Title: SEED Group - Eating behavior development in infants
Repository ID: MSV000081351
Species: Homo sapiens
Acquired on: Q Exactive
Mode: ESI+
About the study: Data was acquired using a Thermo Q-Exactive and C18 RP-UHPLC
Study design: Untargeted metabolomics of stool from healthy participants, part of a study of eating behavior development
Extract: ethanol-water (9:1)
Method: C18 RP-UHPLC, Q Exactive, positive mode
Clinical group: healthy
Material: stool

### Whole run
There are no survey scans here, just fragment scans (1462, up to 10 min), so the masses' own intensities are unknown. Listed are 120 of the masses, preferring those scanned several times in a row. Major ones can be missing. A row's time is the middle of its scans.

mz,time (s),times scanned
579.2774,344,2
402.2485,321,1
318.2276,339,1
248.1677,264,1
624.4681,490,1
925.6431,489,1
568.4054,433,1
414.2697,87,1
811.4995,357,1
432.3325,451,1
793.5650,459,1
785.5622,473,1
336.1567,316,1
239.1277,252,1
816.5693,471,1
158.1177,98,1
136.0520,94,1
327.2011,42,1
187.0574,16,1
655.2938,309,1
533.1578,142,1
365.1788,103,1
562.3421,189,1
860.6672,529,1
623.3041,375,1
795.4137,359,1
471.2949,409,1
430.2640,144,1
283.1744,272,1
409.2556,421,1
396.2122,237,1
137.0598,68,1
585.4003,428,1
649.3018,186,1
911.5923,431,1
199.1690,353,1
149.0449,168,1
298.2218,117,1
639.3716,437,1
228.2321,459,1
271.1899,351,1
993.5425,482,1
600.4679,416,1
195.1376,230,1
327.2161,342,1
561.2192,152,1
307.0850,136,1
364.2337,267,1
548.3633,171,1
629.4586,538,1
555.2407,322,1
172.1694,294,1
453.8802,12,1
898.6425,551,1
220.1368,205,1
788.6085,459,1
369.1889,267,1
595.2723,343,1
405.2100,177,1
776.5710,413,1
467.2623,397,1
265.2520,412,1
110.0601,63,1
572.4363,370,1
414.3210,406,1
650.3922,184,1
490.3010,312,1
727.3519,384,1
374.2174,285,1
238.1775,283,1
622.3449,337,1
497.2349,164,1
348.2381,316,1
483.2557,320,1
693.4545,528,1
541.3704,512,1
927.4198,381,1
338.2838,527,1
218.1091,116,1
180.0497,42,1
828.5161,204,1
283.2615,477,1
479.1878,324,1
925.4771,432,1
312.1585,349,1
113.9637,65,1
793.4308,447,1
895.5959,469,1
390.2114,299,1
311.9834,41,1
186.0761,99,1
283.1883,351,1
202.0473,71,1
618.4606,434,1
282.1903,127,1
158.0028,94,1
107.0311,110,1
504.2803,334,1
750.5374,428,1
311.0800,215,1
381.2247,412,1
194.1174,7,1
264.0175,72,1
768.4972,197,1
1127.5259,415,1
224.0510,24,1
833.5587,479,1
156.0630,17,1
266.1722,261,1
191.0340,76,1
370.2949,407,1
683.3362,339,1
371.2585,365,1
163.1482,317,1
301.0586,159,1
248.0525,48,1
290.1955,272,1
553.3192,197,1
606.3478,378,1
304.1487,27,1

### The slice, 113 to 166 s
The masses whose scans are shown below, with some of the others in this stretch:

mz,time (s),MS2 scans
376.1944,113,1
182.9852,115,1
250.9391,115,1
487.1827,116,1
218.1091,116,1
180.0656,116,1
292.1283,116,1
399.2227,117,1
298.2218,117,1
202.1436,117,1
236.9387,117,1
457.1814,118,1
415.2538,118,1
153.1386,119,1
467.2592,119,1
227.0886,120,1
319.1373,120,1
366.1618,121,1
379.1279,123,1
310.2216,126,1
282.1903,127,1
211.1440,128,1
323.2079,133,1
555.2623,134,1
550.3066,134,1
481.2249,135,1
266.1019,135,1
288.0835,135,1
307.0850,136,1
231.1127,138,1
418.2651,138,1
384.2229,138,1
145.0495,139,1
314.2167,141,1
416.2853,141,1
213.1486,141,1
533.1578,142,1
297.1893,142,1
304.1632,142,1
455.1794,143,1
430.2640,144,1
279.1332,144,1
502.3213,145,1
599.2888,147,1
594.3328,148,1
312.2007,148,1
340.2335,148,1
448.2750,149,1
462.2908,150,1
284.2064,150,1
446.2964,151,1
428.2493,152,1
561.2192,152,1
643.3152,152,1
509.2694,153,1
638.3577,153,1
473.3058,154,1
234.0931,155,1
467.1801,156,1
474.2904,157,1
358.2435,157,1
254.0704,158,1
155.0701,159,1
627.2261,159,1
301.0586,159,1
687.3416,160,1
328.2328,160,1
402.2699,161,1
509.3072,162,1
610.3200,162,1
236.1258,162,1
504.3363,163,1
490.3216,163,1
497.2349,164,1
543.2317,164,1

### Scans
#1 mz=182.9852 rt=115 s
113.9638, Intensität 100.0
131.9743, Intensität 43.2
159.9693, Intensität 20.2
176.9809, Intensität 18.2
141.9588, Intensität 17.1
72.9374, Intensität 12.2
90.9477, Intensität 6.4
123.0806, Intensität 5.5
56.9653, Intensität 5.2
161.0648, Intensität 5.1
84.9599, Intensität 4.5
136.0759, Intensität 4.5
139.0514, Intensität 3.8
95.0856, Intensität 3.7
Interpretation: Reads as inorganic or metal-containing ion.

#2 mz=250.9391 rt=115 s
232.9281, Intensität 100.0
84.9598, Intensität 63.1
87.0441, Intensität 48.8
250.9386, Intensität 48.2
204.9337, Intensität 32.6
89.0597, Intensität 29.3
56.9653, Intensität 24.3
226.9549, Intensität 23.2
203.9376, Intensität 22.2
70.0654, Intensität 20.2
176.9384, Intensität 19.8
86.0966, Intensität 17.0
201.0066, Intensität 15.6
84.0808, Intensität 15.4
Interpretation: Precursor loses H2O to 232.9281, CH2O2 to 204.9337, C2H2O3 to 176.9384. No formula scored well. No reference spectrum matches.

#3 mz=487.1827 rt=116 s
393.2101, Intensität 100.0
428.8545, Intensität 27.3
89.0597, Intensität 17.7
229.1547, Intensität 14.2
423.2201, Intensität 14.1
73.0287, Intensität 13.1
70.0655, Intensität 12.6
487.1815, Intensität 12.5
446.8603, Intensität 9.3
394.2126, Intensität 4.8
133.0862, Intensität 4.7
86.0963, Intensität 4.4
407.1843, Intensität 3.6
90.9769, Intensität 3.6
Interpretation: Fragments with one fitting formula: 89.0597 C4H9O2+, 73.0287 C3H5O2+, 70.0655 C4H8N+. No formula scored well. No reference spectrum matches.

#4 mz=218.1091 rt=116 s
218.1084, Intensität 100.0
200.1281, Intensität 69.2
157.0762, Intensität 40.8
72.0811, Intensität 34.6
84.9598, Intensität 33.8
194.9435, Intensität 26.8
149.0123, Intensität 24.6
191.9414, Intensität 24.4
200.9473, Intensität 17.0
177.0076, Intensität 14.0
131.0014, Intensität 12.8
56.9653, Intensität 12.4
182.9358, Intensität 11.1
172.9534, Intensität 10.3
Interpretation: No formula scored well. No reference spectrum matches.

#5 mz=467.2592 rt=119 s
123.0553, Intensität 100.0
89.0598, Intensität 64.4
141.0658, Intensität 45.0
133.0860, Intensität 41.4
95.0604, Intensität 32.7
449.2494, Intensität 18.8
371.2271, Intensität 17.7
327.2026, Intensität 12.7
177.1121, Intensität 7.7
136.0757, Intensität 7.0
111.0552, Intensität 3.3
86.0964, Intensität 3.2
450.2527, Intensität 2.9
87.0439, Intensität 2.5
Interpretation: Best ion formula, uncertain: C20H39N2O10+.
Assigned peaks: 89.0598: C4H9O2+ | 95.0604: C5H7N2+ | 123.0553: C6H7N2O+ | 136.0757: C8H10NO+ | 141.0658: C6H9N2O2+ | 177.1121: C8H17O4+ | 327.2026: C14H31O8+ (loss of C6H8N2O2) | 371.2271: C16H35O9+ (loss of C4H4N2O) | 449.2494: C20H37N2O9+ (loss of H2O)

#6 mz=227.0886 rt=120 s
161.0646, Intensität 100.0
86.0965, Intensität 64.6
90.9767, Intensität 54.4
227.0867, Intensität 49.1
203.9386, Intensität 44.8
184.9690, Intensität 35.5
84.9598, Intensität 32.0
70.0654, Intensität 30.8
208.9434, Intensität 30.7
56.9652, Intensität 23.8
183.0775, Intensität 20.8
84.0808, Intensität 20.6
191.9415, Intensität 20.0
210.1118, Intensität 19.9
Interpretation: Fragments with one fitting formula: 84.0808 C5H10N+, 70.0654 C4H8N+. No formula scored well. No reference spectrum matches.

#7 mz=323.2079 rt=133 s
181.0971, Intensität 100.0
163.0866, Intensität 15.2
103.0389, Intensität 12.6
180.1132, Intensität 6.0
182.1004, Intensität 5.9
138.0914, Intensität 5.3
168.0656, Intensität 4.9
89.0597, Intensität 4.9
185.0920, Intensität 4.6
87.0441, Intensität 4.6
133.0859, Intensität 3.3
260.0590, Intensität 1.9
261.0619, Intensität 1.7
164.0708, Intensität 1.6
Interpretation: C16H27N4O3+; most likely C16H26N4O3 as [M+H]+. No structure assigned. A better scan would help confirm this.
Assigned peaks: 87.0441: C4H7O2+ | 103.0389: C4H7O3+ | 138.0914: C8H12NO+ (loss of C8H15N3O2) | 163.0866: C9H11N2O+ (loss of C7H16N2O2) | 168.0656: C8H10NO3+ (loss of C8H17N3) | 180.1132: C9H14N3O+ (loss of C7H13NO2) | 181.0971: C9H13N2O2+ (loss of C7H14N2O) | 185.0920: C8H13N2O3+ (loss of C8H14N2)
Ranked candidates for C16H26N4O3 [M+H]+: CNC(=N)NCCCCNC(=O)CCc1ccc(O)c(OC)c1 (in silico) (0.10) | something else (0.90)

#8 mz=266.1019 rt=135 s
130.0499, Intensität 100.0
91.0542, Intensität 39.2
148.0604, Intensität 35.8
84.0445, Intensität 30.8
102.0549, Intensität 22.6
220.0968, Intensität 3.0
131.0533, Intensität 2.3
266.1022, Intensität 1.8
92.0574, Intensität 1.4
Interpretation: Level 2: N-Phenylacetylglutamic acid | C13H15NO5 | [M+H]+ | O=C(O)CCC(NC(=O)Cc1ccccc1)C(=O)O.
Assigned peaks: 84.0445: C4H6NO+ (loss of C9H10O4) | 91.0542: C7H7+ benzyl/tropylium | 102.0549: C4H8NO2+ (loss of C9H8O3) | 130.0499: C5H8NO3+ (loss of C8H8O2) | 148.0604: C5H10NO4+ (piece *NC(CCC(=O)O)C(=O)O) | 220.0968: C12H14NO3+ (loss of CH2O2) | 266.1022: precursor

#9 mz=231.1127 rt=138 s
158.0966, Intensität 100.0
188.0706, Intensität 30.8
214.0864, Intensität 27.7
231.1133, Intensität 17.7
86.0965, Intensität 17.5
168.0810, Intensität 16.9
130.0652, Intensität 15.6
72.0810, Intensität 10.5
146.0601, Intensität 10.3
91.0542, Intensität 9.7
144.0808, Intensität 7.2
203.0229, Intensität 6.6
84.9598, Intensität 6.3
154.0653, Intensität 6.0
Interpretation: Formula C13H14N2O2, ion [M+H]+. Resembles Tetrahydroharman-3-carboxylic acid (CC1NC(C(=O)O)Cc2c1[nH]c1ccccc21) but not peak for peak; possibly an isomer.
Assigned peaks: 130.0652: C9H8N+ (loss of C4H7NO2) | 144.0808: C10H10N+ (loss of C3H5NO2) | 146.0601: C9H8NO+ (loss of C4H7NO) | 154.0653: C11H8N+ (loss of C2H7NO2) | 158.0966: C11H12N+ (loss of C2H3NO2) | 168.0810: C12H10N+ (loss of CH5NO2) | 188.0706: C11H10NO2+ (loss of C2H5N) | 214.0864: C13H12NO2+ (loss of NH3) | 231.1133: precursor

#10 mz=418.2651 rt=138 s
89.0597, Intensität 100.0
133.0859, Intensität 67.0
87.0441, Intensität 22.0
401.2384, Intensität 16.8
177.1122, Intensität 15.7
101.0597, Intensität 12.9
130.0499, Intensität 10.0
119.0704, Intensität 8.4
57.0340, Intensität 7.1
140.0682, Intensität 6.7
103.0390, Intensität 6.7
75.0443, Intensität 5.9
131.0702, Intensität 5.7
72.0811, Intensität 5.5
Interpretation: C17H40NO10+; most likely C17H36O10 as [M+NH4]+. No structure assigned. Likely class: Glycerolipids.
Assigned peaks: 57.0340: C3H5O+ | 75.0443: C3H7O2+ | 87.0441: C4H7O2+ | 89.0597: C4H9O2+ | 101.0597: C5H9O2+ | 103.0390: C4H7O3+ | 119.0704: C5H11O3+ | 131.0702: C6H11O3+ | 177.1122: C8H17O4+ | 401.2384: C17H37O10+ (loss of NH3)
Ranked candidates for C17H36O10 [M+NH4]+: OCCOCCOCCOCCOCCOCC(O)COCCOCCO (in silico) (0.08) | OCCOCCOCCOCCOCC(O)COCCOCCOCCO (in silico) (0.07) | something else (0.85)

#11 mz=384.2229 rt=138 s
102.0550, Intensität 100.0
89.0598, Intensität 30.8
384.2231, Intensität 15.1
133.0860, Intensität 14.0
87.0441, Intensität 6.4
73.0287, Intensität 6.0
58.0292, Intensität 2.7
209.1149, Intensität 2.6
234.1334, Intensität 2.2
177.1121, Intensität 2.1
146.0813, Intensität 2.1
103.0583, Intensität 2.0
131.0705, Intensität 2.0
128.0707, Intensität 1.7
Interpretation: C16H34NO9+; most likely C16H33NO9 as [M+H]+. No structure assigned.
Assigned peaks: 73.0287: C3H5O2+ | 87.0441: C4H7O2+ | 89.0598: C4H9O2+ | 102.0550: C4H8NO2+ | 384.2231: precursor
Ranked candidates for C16H33NO9 [M+H]+: CNC(=O)OCCOCCOCCOCCOCCOCCOCCO (0.24) | NC(=O)COCCOCCOCCOCCOCCOCCOCCO (in silico) (0.12) | something else (0.64)

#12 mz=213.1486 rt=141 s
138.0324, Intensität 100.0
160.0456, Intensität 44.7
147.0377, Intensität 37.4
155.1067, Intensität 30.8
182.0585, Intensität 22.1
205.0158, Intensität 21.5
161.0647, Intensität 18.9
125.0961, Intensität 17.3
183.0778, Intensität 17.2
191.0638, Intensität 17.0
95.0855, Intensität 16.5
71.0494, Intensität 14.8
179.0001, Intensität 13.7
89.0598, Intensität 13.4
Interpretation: Best ion formula, uncertain: C12H21O3+. Some main peaks are unassigned, so the spectrum may be mixed.

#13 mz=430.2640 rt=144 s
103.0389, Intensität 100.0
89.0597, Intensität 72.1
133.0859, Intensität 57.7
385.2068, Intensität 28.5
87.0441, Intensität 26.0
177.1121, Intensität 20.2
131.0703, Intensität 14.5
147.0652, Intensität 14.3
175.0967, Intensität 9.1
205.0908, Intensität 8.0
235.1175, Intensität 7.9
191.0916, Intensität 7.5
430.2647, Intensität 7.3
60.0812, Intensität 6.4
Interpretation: C18H40NO10+; most likely C18H36O10 as [M+NH4]+. No structure assigned.
Assigned peaks: 87.0441: C4H7O2+ | 89.0597: C4H9O2+ | 103.0389: C4H7O3+ | 131.0703: C6H11O3+ | 147.0652: C6H11O4+ | 175.0967: C8H15O4+ | 177.1121: C8H17O4+ | 191.0916: C8H15O5+ | 235.1175: C10H19O6+ | 385.2068: C16H33O10+ (loss of C2H7N) | 430.2647: precursor
Ranked candidates for C18H36O10 [M+NH4]+: CCOC(=O)COCCOCCOCCOCCOCCOCCOCCO (0.35) | COC(=O)CCOCCOCCOCCOCCOCCOCCOCCO (0.13) | something else (0.52)

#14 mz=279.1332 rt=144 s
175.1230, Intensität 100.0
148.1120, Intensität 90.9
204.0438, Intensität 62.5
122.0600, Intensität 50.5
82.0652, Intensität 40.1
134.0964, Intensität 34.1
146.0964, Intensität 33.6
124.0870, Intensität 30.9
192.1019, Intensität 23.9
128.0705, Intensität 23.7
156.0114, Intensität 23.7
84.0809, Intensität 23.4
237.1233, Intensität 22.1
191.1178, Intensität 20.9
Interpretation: Best ion formula, uncertain: C14H19N2O4+. This ion alone may not settle the call.
Assigned peaks: 82.0652: C5H8N+ (loss of C9H11NO4) | 84.0809: C5H10N+ (loss of C9H9NO4) | 122.0600: C7H8NO+ (loss of C7H11NO3) | 128.0705: C6H10NO2+ (loss of C8H9NO2) | 134.0964: C9H12N+ (loss of C5H7NO4) | 146.0964: C10H12N+ (loss of C4H7NO4) | 148.1120: C10H14N+ (loss of C4H5NO4) | 175.1230: C11H15N2+ (loss of C3H4O4) | 191.1178: C11H15N2O+ (loss of C3H4O3) | 192.1019: C11H14NO2+ (loss of C3H5NO2) | 237.1233: C12H17N2O3+ (loss of C2H2O)

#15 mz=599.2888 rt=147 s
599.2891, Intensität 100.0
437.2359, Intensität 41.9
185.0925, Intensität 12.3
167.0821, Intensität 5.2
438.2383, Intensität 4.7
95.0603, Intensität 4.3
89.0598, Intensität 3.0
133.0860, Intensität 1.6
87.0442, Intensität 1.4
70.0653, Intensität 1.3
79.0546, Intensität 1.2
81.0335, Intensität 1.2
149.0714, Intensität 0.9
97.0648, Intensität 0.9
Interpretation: C24H48NaO15+; most likely C24H48O15 as [M+Na]+. No structure assigned. Likely class: Organooxygen compounds. This ion alone may not settle the call.
Assigned peaks: 89.0598: C4H9O2+ | 437.2359: C18H38NaO10+ (loss of C6H10O5) | 599.2891: precursor

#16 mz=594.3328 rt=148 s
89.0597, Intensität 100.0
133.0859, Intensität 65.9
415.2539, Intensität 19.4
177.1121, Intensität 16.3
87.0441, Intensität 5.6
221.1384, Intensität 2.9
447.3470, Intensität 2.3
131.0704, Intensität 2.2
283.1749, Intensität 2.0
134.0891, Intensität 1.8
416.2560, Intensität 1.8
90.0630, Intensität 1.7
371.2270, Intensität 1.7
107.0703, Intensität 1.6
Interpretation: Appears at about the same time as scan 15, and the two masses fit one molecule, C24H48O15, as [M+Na]+ there and [M+NH4]+ here. The ion is then C24H52NO15+.
Assigned peaks: 87.0441: C4H7O2+ | 89.0597: C4H9O2+ | 177.1121: C8H17O4+ | 415.2539: C18H39O10+ (loss of C6H13NO5)
Ranked candidates for C24H48O15 [M+NH4]+: OCCOCCOCCOCCOCCOCCOCCOCCOCCOC1OC(CO)C(O)C(O)C1O (in silico) (0.21) | something else (0.79)

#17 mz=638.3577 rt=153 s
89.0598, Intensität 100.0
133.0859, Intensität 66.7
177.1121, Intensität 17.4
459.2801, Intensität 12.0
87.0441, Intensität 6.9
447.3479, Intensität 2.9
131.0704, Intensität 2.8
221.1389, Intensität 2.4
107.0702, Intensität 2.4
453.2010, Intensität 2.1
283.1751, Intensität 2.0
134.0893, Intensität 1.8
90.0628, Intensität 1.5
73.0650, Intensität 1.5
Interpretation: C26H56NO16+; most likely C26H52O16 as [M+NH4]+. No structure assigned. Likely class: Organooxygen compounds.
Assigned peaks: 87.0441: C4H7O2+ | 89.0598: C4H9O2+ | 177.1121: C8H17O4+ | 459.2801: C20H43O11+ (loss of C6H13NO5)
Ranked candidates for C26H52O16 [M+NH4]+: OCCOCCOCCOCCOCCOCCOCCOCCOCCOCCOC1OC(CO)C(O)C(O)C1O (in silico) (0.18) | OCCOCCOCCOCCOCCOCCOCCOCCOCCOCCOCC1OC(O)C(O)C(O)C1O (0.04) | something else (0.78)

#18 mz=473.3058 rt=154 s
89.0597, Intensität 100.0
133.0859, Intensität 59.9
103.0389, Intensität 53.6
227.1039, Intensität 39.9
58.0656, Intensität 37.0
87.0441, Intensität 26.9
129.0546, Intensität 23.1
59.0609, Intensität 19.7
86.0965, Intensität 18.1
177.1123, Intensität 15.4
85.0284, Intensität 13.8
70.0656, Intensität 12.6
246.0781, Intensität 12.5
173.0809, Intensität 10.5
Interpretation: Fragments with one fitting formula: 129.0546 C6H9O3+, 103.0389 C4H7O3+, 89.0597 C4H9O2+, 87.0441 C4H7O2+, 86.0965 C5H12N+, 85.0284 C4H5O2+, 70.0656 C4H8N+, 59.0609 C2H7N2+, 58.0656 C3H8N+. No formula scored well. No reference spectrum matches.

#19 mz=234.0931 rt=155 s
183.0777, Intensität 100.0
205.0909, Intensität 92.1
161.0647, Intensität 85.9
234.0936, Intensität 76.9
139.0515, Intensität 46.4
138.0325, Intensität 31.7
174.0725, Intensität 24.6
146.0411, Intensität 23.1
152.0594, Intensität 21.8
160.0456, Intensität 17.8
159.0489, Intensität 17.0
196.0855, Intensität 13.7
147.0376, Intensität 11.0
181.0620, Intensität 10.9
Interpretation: Precursor loses C2H4O2 to 174.0725. No formula scored well. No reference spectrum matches.

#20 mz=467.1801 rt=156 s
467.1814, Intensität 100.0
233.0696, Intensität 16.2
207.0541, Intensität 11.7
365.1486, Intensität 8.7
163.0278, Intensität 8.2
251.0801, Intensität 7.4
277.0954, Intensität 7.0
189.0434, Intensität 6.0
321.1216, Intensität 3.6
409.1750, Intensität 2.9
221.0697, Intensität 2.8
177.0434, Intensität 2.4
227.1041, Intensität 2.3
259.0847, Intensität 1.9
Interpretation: Precursor loses C6H10O4 to 321.1216. Candidate ion formulas, none certain: C21H33NaO8P+, score 0.20. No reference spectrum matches.

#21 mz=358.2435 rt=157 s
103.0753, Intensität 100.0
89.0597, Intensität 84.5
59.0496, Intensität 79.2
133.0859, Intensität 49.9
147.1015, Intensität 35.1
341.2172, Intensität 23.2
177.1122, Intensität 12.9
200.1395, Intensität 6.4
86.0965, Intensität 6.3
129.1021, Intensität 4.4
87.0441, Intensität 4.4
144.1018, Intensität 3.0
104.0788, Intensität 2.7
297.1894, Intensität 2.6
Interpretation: Likely COCCOCCOCCOCCOCCOCCOCCO (C15H32O8, [M+NH4]+). Likely class: Organooxygen compounds.
Assigned peaks: 59.0496: C3H7O+ | 87.0441: C4H7O2+ | 89.0597: C4H9O2+ | 103.0753: C5H11O2+ (piece *CCOCCOC) | 147.1015: C7H15O3+ (piece *CCOCCOCCOC) | 177.1122: C8H17O4+ | 341.2172: C15H33O8+ (loss of NH3)
Ranked candidates for C15H32O8 [M+NH4]+: COCCOCCOCCOCCOCCOCCOCCO (0.79) | something else (0.21)

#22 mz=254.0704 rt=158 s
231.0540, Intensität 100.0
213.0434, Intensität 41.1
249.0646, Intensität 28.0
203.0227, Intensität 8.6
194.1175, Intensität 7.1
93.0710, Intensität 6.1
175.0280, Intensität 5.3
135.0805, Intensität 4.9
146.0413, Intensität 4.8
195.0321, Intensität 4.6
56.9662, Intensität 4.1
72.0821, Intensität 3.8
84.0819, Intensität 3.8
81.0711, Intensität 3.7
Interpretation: Reads as metal adduct ion.

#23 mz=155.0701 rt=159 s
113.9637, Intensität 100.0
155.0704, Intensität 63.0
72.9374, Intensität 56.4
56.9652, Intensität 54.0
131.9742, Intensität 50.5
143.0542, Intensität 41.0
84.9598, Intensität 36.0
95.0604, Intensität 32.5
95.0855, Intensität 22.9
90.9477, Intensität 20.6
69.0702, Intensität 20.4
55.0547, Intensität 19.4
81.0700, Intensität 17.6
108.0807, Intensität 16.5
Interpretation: Best ion formula, uncertain: C8H11O3+. Some main peaks are unassigned, so the spectrum may be mixed.

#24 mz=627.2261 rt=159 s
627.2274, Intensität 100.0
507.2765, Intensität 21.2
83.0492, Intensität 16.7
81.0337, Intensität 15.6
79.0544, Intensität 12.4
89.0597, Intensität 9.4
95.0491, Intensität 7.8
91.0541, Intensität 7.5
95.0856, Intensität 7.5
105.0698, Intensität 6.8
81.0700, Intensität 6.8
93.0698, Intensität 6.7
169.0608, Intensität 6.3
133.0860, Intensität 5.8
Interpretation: Fragments with one fitting formula: 169.0608 C7H9N2O3+, 105.0698 C8H9+, 95.0856 C7H11+, 95.0491 C6H7O+, 93.0698 C7H9+, 91.0541 C7H7+, 89.0597 C4H9O2+, 83.0492 C5H7O+, 81.0700 C6H9+, 81.0337 C5H5O+, 79.0544 C6H7+. No formula scored well. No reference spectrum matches.

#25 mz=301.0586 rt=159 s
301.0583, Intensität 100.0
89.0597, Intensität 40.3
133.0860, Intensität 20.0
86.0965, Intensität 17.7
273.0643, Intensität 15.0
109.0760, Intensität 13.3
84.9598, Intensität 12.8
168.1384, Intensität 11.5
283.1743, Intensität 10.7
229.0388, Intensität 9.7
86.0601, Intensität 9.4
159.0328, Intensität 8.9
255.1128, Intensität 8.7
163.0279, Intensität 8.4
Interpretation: Reads as metal adduct ion. A better scan would help confirm this.

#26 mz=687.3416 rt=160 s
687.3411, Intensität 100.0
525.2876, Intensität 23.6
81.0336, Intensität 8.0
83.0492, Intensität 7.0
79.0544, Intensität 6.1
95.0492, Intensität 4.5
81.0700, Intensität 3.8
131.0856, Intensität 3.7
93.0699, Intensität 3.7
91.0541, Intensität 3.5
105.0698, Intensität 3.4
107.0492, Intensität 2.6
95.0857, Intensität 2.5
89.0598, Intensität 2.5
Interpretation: C28H56NaO17+; most likely C28H56O17 as [M+Na]+. No structure assigned. A better scan would help confirm this.
Assigned peaks: 79.0544: C6H7+ | 81.0336: C5H5O+ | 81.0700: C6H9+ | 83.0492: C5H7O+ | 89.0598: C4H9O2+ | 91.0541: C7H7+ | 93.0699: C7H9+ | 95.0492: C6H7O+ | 95.0857: C7H11+ | 105.0698: C8H9+ | 107.0492: C7H7O+ | 131.0856: C10H11+ | 525.2876: C22H46NaO12+ (loss of C6H10O5) | 687.3411: precursor
Ranked candidates for C28H56O17 [M+Na]+: OCCOCCOCCOCCOCCOCCOCCOCCOCCOCCOCCOC1OC(CO)C(O)C(O)C1O (in silico) (0.13) | something else (0.87)

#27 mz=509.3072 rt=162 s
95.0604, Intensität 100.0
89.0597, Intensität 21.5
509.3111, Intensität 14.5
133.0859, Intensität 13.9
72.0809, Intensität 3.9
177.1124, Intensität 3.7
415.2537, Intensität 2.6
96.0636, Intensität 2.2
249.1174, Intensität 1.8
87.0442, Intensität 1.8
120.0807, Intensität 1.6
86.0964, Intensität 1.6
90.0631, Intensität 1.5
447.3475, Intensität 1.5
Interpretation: Fragments with one fitting formula: 95.0604 C5H7N2+, 89.0597 C4H9O2+. Candidate ion formulas, none certain: C23H45N2O10+, score 0.19. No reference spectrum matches.

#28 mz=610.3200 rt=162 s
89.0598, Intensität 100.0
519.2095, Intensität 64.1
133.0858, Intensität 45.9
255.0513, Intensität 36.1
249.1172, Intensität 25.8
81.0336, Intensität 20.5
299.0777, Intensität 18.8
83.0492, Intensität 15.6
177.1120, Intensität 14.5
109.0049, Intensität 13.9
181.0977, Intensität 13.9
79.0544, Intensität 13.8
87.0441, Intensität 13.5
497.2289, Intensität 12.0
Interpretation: Fragments with one fitting formula: 89.0598 C4H9O2+, 87.0441 C4H7O2+, 83.0492 C5H7O+, 81.0336 C5H5O+, 79.0544 C6H7+. No formula scored well. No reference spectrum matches.

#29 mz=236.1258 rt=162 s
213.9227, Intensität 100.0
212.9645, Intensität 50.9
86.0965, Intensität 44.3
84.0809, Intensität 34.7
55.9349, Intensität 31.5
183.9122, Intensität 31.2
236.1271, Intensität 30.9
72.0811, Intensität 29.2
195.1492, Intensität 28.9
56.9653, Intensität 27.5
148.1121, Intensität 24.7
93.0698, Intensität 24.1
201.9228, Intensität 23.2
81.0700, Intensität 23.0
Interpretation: The ion is C11H19NNaO3+. This ion alone may not settle the call.

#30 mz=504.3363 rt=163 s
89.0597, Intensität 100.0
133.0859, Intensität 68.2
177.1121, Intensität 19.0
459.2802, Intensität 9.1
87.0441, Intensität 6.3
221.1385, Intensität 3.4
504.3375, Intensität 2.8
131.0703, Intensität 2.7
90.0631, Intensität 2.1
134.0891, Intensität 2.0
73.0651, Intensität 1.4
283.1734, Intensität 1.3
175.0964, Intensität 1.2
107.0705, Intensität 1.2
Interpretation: [M+NH4]+ of C22H46O11; best candidate, uncertain: CCOCCOCCOCCOCCOCCOCCOCCOCCOCCOCCO.
Assigned peaks: 87.0441: C4H7O2+ | 89.0597: C4H9O2+ | 177.1121: C8H17O4+ | 459.2802: C20H43O11+ (loss of C2H7N) | 504.3375: precursor
Ranked candidates for C22H46O11 [M+NH4]+: CCOCCOCCOCCOCCOCCOCCOCCOCCOCCOCCO (0.64) | OCCOCCOCCOCCOCCCCOCCOCCOCCOCCOCCO (0.03) | something else (0.33)

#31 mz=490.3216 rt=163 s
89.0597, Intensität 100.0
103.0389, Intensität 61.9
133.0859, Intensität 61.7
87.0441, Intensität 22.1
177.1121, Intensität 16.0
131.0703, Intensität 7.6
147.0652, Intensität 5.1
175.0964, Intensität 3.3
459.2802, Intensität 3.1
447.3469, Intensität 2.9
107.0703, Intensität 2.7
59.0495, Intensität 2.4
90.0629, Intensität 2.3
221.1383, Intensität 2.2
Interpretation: [M+NH4]+ of C21H44O11; best candidate, uncertain: COCCOCCOCCOCCOCCOCCOCCOCCOCCOCCO.
Assigned peaks: 87.0441: C4H7O2+ | 89.0597: C4H9O2+ | 103.0389: C4H7O3+ | 131.0703: C6H11O3+ | 147.0652: C6H11O4+ | 177.1121: C8H17O4+
Ranked candidates for C21H44O11 [M+NH4]+: COCCOCCOCCOCCOCCOCCOCCOCCOCCOCCO (0.53) | something else (0.47)

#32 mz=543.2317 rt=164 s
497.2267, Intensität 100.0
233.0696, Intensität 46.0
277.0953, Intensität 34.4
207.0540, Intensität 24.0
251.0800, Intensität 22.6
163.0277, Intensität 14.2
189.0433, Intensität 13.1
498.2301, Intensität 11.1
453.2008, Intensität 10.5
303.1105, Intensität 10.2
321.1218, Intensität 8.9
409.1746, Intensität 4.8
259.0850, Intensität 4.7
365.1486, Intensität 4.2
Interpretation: Best ion formula, uncertain: C26H36N2NaO9+. This ion alone may not settle the call.
Assigned peaks: 189.0433: C11H6N2Na+ | 233.0696: C13H10N2NaO+ | 251.0800: C13H12N2NaO2+ | 259.0850: C15H12N2NaO+ | 277.0953: C15H14N2NaO2+ | 303.1105: C17H16N2NaO2+ | 321.1218: C17H18N2NaO3+ | 365.1486: C19H22N2NaO4+ (loss of C7H14O5) | 497.2267: C25H34N2NaO7+ (loss of CH2O2)

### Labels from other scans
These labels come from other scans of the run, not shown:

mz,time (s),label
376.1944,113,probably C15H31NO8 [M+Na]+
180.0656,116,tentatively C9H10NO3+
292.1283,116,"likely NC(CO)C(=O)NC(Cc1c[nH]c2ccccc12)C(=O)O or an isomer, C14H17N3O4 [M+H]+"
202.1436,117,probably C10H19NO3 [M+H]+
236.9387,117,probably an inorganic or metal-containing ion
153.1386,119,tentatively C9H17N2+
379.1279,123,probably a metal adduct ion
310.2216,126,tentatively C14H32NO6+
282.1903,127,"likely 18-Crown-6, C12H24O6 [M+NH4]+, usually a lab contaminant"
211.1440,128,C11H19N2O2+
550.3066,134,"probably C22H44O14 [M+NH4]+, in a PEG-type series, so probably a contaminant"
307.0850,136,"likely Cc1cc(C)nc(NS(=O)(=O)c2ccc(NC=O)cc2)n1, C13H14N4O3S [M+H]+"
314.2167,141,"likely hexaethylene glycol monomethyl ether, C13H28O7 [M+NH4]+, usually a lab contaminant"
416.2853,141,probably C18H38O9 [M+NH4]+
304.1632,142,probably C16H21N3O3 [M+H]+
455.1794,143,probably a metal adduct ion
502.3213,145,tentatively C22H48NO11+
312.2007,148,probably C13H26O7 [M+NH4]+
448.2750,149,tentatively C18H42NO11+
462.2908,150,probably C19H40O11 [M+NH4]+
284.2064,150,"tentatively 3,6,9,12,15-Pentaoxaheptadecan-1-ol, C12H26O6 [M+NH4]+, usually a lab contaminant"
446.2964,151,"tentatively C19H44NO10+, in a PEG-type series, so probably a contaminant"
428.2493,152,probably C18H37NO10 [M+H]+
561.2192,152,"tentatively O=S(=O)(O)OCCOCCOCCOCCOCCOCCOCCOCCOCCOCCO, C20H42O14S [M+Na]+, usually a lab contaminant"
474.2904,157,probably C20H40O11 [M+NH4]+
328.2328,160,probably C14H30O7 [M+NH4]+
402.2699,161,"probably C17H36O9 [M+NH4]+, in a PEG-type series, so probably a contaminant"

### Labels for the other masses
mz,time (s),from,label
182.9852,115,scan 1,probably an inorganic or metal-containing ion
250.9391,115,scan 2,unlabelled
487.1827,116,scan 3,unlabelled
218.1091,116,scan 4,unlabelled
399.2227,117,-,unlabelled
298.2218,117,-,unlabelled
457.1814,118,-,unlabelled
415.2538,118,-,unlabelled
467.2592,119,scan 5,tentatively C20H39N2O10+
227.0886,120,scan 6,unlabelled
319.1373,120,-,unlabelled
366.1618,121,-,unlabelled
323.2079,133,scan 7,probably C16H26N4O3 [M+H]+
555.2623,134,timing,"probably [M+Na]+ of the molecule that gives 550.3066 (C22H44O14), in a PEG-type series, so probably a contaminant"
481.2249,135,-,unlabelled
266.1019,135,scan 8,"putatively N-Phenylacetylglutamic acid, C13H15NO5 [M+H]+"
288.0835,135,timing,probably [M+Na]+ of the molecule that gives 266.1019 (putatively N-Phenylacetylglutamic acid)
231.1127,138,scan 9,"tentatively Tetrahydroharman-3-carboxylic acid or an isomer, C13H14N2O2 [M+H]+"
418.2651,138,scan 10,probably C17H36O10 [M+NH4]+
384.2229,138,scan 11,probably C16H33NO9 [M+H]+
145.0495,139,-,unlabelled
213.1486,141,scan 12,tentatively C12H21O3+ (the spectrum may be mixed)
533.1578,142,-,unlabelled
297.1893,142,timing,"probably [M+H]+ of the molecule that gives 314.2167 (likely hexaethylene glycol monomethyl ether), usually a lab contaminant"
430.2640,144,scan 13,probably C18H36O10 [M+NH4]+
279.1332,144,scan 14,tentatively C14H19N2O4+
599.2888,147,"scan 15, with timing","probably [M+Na]+ of the molecule that gives 594.3328 (C24H48O15), in a PEG-type series, so probably a contaminant"
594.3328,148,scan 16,"probably C24H48O15 [M+NH4]+, in a PEG-type series, so probably a contaminant"
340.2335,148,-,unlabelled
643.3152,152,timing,"probably [M+Na]+ of the molecule that gives 638.3577 (C26H52O16), in a PEG-type series, so probably a contaminant"
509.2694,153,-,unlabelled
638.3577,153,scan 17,"probably C26H52O16 [M+NH4]+, in a PEG-type series, so probably a contaminant"
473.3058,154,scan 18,unlabelled
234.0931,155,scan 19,unlabelled
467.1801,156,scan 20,unlabelled
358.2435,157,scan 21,"likely COCCOCCOCCOCCOCCOCCOCCO, C15H32O8 [M+NH4]+, usually a lab contaminant"
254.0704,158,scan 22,probably a metal adduct ion
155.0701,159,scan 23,tentatively C8H11O3+ (the spectrum may be mixed)
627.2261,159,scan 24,unlabelled
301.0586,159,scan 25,probably a metal adduct ion
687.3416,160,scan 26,probably C28H56O17 [M+Na]+
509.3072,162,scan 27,unlabelled
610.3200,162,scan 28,unlabelled
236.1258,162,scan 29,probably C11H19NNaO3+
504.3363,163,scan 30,"tentatively CCOCCOCCOCCOCCOCCOCCOCCOCCOCCOCCO, C22H46O11 [M+NH4]+, usually a lab contaminant"
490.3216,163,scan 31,"tentatively COCCOCCOCCOCCOCCOCCOCCOCCOCCOCCO, C21H44O11 [M+NH4]+, usually a lab contaminant"
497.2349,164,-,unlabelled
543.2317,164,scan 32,tentatively C26H36N2NaO9+

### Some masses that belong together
- At 134 s, 2 masses probably come from one molecule, C22H44O14, in a PEG-type series, so probably a contaminant: 550.3066 [M+NH4]+ and 555.2623 [M+Na]+.
- At 135 s, 2 masses probably come from one molecule, putatively N-Phenylacetylglutamic acid (C13H15NO5): 266.1019 [M+H]+ and 288.0835 [M+Na]+.
- At 141 s, 2 masses probably come from one molecule, likely hexaethylene glycol monomethyl ether (C13H28O7), usually a lab contaminant: 314.2167 [M+NH4]+ and 297.1893 [M+H]+.
- At 148 s, 2 masses probably come from one molecule, C24H48O15, in a PEG-type series, so probably a contaminant: 594.3328 [M+NH4]+ and 599.2888 [M+Na]+.
- At 153 s, 2 masses probably come from one molecule, C26H52O16, in a PEG-type series, so probably a contaminant: 638.3577 [M+NH4]+ and 643.3152 [M+Na]+.